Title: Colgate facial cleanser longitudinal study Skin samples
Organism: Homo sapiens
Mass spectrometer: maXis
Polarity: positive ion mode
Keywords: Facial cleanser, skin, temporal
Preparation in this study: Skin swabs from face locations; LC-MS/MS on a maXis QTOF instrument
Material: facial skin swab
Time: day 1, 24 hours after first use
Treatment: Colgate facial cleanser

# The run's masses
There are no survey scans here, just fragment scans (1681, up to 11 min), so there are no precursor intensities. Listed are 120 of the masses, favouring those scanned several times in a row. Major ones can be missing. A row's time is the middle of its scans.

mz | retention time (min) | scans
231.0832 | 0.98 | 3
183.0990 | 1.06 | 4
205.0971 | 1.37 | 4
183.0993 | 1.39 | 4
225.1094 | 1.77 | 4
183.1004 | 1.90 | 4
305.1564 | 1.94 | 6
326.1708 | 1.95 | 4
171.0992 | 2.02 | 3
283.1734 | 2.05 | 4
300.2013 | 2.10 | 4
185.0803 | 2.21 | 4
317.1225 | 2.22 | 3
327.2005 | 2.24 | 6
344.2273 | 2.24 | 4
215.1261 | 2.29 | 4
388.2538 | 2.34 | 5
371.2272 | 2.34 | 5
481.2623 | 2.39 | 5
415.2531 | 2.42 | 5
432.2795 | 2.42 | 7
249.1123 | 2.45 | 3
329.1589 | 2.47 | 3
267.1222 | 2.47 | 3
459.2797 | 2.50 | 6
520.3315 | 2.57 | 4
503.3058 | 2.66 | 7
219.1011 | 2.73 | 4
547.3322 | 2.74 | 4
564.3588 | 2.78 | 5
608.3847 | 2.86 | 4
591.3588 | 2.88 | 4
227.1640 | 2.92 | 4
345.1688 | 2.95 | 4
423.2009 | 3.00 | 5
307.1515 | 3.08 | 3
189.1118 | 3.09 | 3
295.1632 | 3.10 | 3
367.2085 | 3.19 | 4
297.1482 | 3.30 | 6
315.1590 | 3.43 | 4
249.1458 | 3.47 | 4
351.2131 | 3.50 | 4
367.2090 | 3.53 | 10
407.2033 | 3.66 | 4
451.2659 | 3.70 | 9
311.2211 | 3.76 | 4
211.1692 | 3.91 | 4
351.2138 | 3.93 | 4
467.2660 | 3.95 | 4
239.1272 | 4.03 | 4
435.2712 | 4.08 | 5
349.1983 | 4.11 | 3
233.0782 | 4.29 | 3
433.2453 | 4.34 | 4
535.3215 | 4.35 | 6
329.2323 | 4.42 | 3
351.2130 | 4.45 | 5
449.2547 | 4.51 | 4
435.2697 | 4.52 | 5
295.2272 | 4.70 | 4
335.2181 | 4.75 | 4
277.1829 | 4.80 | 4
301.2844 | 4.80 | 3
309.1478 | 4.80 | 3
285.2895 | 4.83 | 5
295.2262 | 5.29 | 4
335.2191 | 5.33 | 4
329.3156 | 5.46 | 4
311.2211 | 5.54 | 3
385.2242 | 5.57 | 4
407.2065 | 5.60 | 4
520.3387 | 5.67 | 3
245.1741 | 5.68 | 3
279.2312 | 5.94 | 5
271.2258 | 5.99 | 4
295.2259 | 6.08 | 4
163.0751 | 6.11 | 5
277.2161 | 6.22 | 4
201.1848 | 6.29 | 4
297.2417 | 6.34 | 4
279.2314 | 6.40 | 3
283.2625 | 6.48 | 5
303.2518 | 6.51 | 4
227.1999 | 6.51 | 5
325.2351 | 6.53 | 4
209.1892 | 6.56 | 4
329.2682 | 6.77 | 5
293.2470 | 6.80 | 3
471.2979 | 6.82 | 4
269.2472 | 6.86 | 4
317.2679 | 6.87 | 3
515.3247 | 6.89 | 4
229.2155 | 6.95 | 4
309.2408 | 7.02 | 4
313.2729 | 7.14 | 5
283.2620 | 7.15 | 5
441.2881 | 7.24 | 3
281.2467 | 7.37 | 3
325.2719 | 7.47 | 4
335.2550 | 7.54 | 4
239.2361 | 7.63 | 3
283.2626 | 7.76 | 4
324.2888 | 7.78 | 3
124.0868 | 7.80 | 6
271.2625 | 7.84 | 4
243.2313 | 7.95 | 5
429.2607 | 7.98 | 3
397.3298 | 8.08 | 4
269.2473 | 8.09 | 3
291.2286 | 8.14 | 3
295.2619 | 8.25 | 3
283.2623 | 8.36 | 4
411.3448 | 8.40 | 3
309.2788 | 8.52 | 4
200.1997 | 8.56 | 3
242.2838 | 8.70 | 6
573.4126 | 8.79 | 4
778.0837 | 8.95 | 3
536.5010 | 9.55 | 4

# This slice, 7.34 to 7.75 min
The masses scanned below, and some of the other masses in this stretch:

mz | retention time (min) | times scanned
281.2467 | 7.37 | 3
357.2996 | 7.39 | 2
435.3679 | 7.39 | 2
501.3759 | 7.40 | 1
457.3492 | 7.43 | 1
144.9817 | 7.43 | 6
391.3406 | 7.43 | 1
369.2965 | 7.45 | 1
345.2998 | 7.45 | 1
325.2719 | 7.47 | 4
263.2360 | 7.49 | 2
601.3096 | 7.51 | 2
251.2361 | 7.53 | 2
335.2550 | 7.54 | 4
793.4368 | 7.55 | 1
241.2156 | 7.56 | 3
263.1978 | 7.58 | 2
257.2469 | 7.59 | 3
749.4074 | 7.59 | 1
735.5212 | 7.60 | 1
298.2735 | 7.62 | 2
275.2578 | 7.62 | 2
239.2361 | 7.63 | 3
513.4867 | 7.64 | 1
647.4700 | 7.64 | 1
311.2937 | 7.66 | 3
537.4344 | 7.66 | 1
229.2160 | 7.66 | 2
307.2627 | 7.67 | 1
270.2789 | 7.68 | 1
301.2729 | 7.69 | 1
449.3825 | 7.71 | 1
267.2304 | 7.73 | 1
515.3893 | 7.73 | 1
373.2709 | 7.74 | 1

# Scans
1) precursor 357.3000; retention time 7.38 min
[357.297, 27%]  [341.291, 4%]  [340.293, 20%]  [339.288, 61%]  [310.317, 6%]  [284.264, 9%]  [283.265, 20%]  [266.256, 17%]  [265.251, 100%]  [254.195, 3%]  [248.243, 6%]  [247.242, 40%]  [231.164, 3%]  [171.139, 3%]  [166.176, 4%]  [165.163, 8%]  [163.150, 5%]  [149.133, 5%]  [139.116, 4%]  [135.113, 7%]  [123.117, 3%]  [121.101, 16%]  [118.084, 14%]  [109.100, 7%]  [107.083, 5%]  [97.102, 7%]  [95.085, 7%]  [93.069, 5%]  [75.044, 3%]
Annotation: Ion C21H41O4+, likely [M+H]+ of C21H40O4; structure open. Class: Glycerolipids.
Peaks:
- 93.069 C7H9+
- 95.085 C7H11+
- 97.102 C7H13+
- 109.100 C8H13+
- 121.101 C9H13+
- 149.133 C11H17+
- 165.163 C12H21+
- 247.242 C18H31+
- 265.251 C18H33O+ loss of C3H8O3
- 339.288 C21H39O3+ loss of H2O
- 357.297 C21H41O4+ (precursor)

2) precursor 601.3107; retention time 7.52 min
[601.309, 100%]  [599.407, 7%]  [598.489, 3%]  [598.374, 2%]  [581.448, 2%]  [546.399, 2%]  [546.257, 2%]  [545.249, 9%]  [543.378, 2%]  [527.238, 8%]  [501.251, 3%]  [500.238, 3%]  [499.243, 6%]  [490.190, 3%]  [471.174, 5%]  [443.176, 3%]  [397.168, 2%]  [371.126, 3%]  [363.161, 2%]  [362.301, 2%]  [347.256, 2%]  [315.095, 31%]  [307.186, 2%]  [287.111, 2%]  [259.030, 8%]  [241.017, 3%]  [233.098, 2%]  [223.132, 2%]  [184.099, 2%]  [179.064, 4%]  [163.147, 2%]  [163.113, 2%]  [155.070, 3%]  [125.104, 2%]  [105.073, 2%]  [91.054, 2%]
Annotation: Ion C28H51NaO10P+, likely [M+Na]+ of C28H51O10P; structure open. This scan alone may not settle the call.
Peaks:
- 91.054 C7H7+
- 155.070 C8H11O3+
- 163.147 C12H19+
- 223.132 C13H19O3+
- 233.098 C8H18NaO6+
- 307.186 C16H28NaO4+
- 315.095 C12H21NaO6P+
- 443.176 C19H33NaO8P+
- 471.174 C20H33NaO9P+
- 527.238 C24H41NaO9P+ loss of C4H10O
- 545.249 C24H43NaO10P+ loss of C4H8
- 601.309 C28H51NaO10P+ (precursor)

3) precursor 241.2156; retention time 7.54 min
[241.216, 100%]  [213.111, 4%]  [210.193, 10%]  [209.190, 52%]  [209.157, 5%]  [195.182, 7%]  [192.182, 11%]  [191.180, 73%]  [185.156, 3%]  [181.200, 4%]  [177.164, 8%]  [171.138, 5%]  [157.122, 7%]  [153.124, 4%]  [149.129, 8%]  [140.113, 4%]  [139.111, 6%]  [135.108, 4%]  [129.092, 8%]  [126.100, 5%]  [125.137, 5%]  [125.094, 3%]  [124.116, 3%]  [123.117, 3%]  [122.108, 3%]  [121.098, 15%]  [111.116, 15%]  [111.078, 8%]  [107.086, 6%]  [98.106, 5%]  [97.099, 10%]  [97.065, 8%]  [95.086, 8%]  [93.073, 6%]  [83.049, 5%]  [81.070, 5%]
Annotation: A weak lead: FA 14:1 methyl ester, C15H28O2, [M+H]+.
Peaks:
- 81.070 C6H9+
- 83.049 C5H7O+
- 95.086 C7H11+
- 97.065 C6H9O+
- 107.086 C8H11+
- 111.116 C8H15+
- 123.117 C9H15+
- 129.092 C7H13O2+
- 139.111 C9H15O+
- 157.122 C9H17O2+ loss of C6H12
- 171.138 C10H19O2+ loss of C5H10
- 177.164 C13H21+
- 191.180 C14H23+
- 209.190 C14H25O+ loss of CH4O
- 241.216 C15H29O2+ (precursor)

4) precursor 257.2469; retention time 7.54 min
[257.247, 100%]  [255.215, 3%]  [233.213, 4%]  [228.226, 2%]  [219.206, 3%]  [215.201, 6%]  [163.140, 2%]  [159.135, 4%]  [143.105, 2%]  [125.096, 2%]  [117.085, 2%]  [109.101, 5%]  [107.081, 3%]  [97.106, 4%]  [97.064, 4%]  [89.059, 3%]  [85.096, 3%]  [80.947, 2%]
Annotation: Ion C16H33O2+, likely [M+H]+ of C16H32O2; structure open.

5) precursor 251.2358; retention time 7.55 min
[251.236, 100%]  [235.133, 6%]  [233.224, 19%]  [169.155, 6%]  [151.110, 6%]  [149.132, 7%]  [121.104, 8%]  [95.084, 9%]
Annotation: Composition C17H31O+; not identified further.
Peaks:
- 95.084 C7H11+
- 149.132 C11H17+
- 151.110 C10H15O+
- 233.224 C17H29+ loss of H2O
- 251.236 C17H31O+ (precursor)

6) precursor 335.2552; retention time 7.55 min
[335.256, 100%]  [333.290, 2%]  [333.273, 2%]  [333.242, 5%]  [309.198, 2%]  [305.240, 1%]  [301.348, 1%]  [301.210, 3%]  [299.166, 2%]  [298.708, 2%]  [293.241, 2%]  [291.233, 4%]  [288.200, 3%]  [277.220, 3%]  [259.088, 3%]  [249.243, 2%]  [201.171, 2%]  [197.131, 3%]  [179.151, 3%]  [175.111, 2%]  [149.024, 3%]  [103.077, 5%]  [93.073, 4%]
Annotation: Best ion formula, uncertain: C21H35O3+. This scan alone may not settle the call.

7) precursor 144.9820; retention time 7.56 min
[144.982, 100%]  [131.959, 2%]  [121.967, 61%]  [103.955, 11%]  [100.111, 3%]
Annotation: Best ion formula, uncertain: C2H7ClO3P+. This scan alone may not settle the call.

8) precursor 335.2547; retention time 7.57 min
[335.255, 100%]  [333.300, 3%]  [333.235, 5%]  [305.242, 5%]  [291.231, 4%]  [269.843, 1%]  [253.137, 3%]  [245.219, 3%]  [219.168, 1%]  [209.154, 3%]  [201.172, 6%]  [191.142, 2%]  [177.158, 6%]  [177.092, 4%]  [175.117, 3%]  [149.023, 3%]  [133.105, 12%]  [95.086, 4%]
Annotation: Best ion formula, uncertain: C21H35O3+. This scan alone may not settle the call.

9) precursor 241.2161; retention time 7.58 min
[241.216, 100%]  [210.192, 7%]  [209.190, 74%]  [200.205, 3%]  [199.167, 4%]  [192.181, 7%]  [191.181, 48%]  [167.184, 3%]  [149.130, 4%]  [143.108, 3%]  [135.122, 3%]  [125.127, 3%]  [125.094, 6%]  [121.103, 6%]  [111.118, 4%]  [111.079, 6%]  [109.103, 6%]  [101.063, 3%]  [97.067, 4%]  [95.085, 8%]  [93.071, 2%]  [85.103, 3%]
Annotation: Ion C15H29O2+, likely [M+H]+ of C15H28O2; structure open. This scan alone may not settle the call.
Peaks:
- 95.085 C7H11+
- 111.079 C7H11O+
- 209.190 C14H25O+ loss of CH4O
- 241.216 C15H29O2+ (precursor)

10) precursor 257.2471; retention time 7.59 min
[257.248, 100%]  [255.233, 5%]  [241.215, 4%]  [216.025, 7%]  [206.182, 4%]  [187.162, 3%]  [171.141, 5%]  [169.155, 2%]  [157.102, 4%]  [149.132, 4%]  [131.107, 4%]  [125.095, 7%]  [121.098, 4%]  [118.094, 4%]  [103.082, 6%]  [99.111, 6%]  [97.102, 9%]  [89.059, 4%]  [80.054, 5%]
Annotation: Ion C16H33O2+, likely [M+H]+ of C16H32O2; structure open.

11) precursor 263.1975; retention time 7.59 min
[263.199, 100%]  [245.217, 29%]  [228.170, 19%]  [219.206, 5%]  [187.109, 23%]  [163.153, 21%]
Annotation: Appears at about the same time as scan 3, and together they fit one molecule, C15H28O2, as [M+H]+ there and [M+Na]+ here. That would make the ion C15H28NaO2+.

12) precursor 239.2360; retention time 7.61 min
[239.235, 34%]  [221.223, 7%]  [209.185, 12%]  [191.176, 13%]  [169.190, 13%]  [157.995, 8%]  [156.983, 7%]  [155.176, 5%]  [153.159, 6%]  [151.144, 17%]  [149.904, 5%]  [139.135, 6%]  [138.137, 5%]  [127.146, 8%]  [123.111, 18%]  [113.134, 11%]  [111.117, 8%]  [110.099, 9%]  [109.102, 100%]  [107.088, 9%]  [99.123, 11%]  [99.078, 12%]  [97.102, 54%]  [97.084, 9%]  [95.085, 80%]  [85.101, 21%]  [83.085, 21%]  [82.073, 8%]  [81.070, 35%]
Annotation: Composition C16H31O+; not identified further. Class: Fatty Acyls.
Peaks:
- 81.070 C6H9+
- 83.085 C6H11+
- 85.101 C6H13+
- 95.085 C7H11+
- 97.102 C7H13+
- 109.102 C8H13+
- 111.117 C8H15+
- 239.235 C16H31O+ (precursor)

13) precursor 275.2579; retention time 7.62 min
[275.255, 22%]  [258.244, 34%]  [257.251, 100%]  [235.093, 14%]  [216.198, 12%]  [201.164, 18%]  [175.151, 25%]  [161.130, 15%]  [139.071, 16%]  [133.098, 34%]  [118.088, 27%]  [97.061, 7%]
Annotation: Best ion formula, uncertain: C16H35O3+. This scan alone may not settle the call.

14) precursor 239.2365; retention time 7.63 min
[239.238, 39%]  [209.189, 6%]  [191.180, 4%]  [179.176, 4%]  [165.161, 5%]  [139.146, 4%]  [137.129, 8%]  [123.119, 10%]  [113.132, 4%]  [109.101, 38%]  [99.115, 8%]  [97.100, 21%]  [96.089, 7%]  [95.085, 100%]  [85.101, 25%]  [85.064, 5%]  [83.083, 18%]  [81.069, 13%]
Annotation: Composition C16H31O+; not identified further. Class: Fatty Acyls.
Peaks:
- 81.069 C6H9+
- 85.064 C5H9O+
- 85.101 C6H13+
- 95.085 C7H11+
- 97.100 C7H13+
- 99.115 C7H15+
- 109.101 C8H13+
- 139.146 C10H19+
- 209.189 C14H25O+ loss of C2H6
- 239.238 C16H31O+ (precursor)

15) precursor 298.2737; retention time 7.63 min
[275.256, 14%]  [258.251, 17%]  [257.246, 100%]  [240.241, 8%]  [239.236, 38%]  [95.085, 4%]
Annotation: Best ion formula, uncertain: C18H36NO2+. This scan alone may not settle the call.
Peaks:
- 239.236 C16H31O+ loss of C2H5NO
- 257.246 C16H33O2+ loss of C2H3N

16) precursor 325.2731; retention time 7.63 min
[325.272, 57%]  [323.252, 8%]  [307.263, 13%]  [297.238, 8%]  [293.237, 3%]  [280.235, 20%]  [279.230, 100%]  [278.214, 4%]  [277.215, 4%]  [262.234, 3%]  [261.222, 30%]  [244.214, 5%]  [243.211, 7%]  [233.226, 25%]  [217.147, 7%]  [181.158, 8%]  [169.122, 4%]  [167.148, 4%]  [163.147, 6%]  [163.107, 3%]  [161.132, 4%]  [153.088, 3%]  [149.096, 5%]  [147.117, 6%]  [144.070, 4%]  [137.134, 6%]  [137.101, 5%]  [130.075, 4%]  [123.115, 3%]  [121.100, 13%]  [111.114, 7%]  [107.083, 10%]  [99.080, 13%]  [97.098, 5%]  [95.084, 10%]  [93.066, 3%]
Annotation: Composition C20H37O3+; not identified further.
Peaks:
- 95.084 C7H11+
- 99.080 C6H11O+
- 121.100 C9H13+
- 147.117 C11H15+
- 149.096 C10H13O+
- 163.147 C12H19+
- 169.122 C10H17O2+
- 181.158 C12H21O+
- 233.226 C17H29+ loss of C3H8O3
- 243.211 C18H27+
- 261.222 C18H29O+
- 277.215 C18H29O2+
- 279.230 C18H31O2+ loss of C2H6O
- 307.263 C20H35O2+ loss of H2O
- 325.272 C20H37O3+ (precursor)

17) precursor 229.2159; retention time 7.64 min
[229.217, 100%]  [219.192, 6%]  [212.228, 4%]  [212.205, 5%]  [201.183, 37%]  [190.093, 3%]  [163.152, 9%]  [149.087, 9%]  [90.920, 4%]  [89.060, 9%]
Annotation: Ion C14H29O2+, likely [M+H]+ of C14H28O2; structure open. Class: Fatty Acyls.
Peaks:
- 201.183 C12H25O2+ loss of C2H4
- 229.217 C14H29O2+ (precursor)
Candidates for C14H28O2 [M+H]+, with the chance of each:
- 49% Ethyl dodecanoate, CCCCCCCCCCCC(=O)OCC
- 51% not listed

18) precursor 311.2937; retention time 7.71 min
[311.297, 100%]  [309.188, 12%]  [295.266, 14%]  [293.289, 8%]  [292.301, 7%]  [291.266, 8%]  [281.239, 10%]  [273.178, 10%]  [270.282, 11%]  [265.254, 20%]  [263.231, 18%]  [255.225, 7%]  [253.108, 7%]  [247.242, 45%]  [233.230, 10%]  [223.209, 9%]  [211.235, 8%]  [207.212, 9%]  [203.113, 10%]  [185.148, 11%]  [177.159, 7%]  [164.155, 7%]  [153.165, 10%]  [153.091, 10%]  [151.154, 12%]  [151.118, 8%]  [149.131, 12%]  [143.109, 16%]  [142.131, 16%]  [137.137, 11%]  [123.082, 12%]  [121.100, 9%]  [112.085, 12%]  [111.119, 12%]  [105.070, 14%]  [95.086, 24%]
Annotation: Low-mass fragments fit 105.070 C8H9+, 95.086 C7H11+. Formula candidates: C20H39O2+, score 0.36. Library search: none.

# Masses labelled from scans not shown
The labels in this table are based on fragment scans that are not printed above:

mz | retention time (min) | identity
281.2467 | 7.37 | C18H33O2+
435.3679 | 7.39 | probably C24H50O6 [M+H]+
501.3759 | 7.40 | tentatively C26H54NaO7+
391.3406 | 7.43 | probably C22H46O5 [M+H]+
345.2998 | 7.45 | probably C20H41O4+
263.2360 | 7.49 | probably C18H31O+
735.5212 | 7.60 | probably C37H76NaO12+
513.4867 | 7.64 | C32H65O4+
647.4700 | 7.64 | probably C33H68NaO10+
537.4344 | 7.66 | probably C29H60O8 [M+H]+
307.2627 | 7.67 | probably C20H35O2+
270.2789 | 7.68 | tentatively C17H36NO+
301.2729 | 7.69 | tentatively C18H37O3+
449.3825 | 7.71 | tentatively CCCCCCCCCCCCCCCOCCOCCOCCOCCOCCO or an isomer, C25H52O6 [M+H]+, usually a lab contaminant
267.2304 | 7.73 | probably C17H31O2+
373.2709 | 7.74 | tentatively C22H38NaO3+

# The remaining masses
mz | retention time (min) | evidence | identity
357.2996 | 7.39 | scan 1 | probably C21H40O4 [M+H]+
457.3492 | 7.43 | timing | probably [M+Na]+ of the molecule that gives 435.3679 (C24H50O6)
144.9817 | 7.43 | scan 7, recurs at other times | tentatively C2H7ClO3P+ (perhaps background, or a peak's tail)
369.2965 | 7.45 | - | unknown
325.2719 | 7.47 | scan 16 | C20H37O3+
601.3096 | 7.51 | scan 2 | probably C28H51O10P [M+Na]+
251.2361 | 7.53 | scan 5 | C17H31O+
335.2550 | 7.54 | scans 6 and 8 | tentatively C21H35O3+
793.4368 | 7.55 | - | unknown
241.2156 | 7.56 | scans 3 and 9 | tentatively FA 14:1 methyl ester, C15H28O2 [M+H]+
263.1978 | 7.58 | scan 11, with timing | probably [M+Na]+ of the molecule that gives 241.2156 (tentatively FA 14:1 methyl ester)
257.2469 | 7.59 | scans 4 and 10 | probably C16H32O2 [M+H]+
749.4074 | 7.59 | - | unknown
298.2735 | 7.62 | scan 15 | tentatively C18H36NO2+
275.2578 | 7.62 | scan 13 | tentatively C16H35O3+
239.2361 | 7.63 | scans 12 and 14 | C16H31O+
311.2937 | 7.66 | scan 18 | unknown
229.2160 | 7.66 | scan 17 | probably C14H28O2 [M+H]+
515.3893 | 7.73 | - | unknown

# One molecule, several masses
- At 7.39 min, 2 masses probably come from one molecule, C24H50O6: 435.3679 [M+H]+ and 457.3492 [M+Na]+.
- At 7.56 min, 2 masses probably come from one molecule, tentatively FA 14:1 methyl ester (C15H28O2): 241.2156 [M+H]+ and 263.1978 [M+Na]+.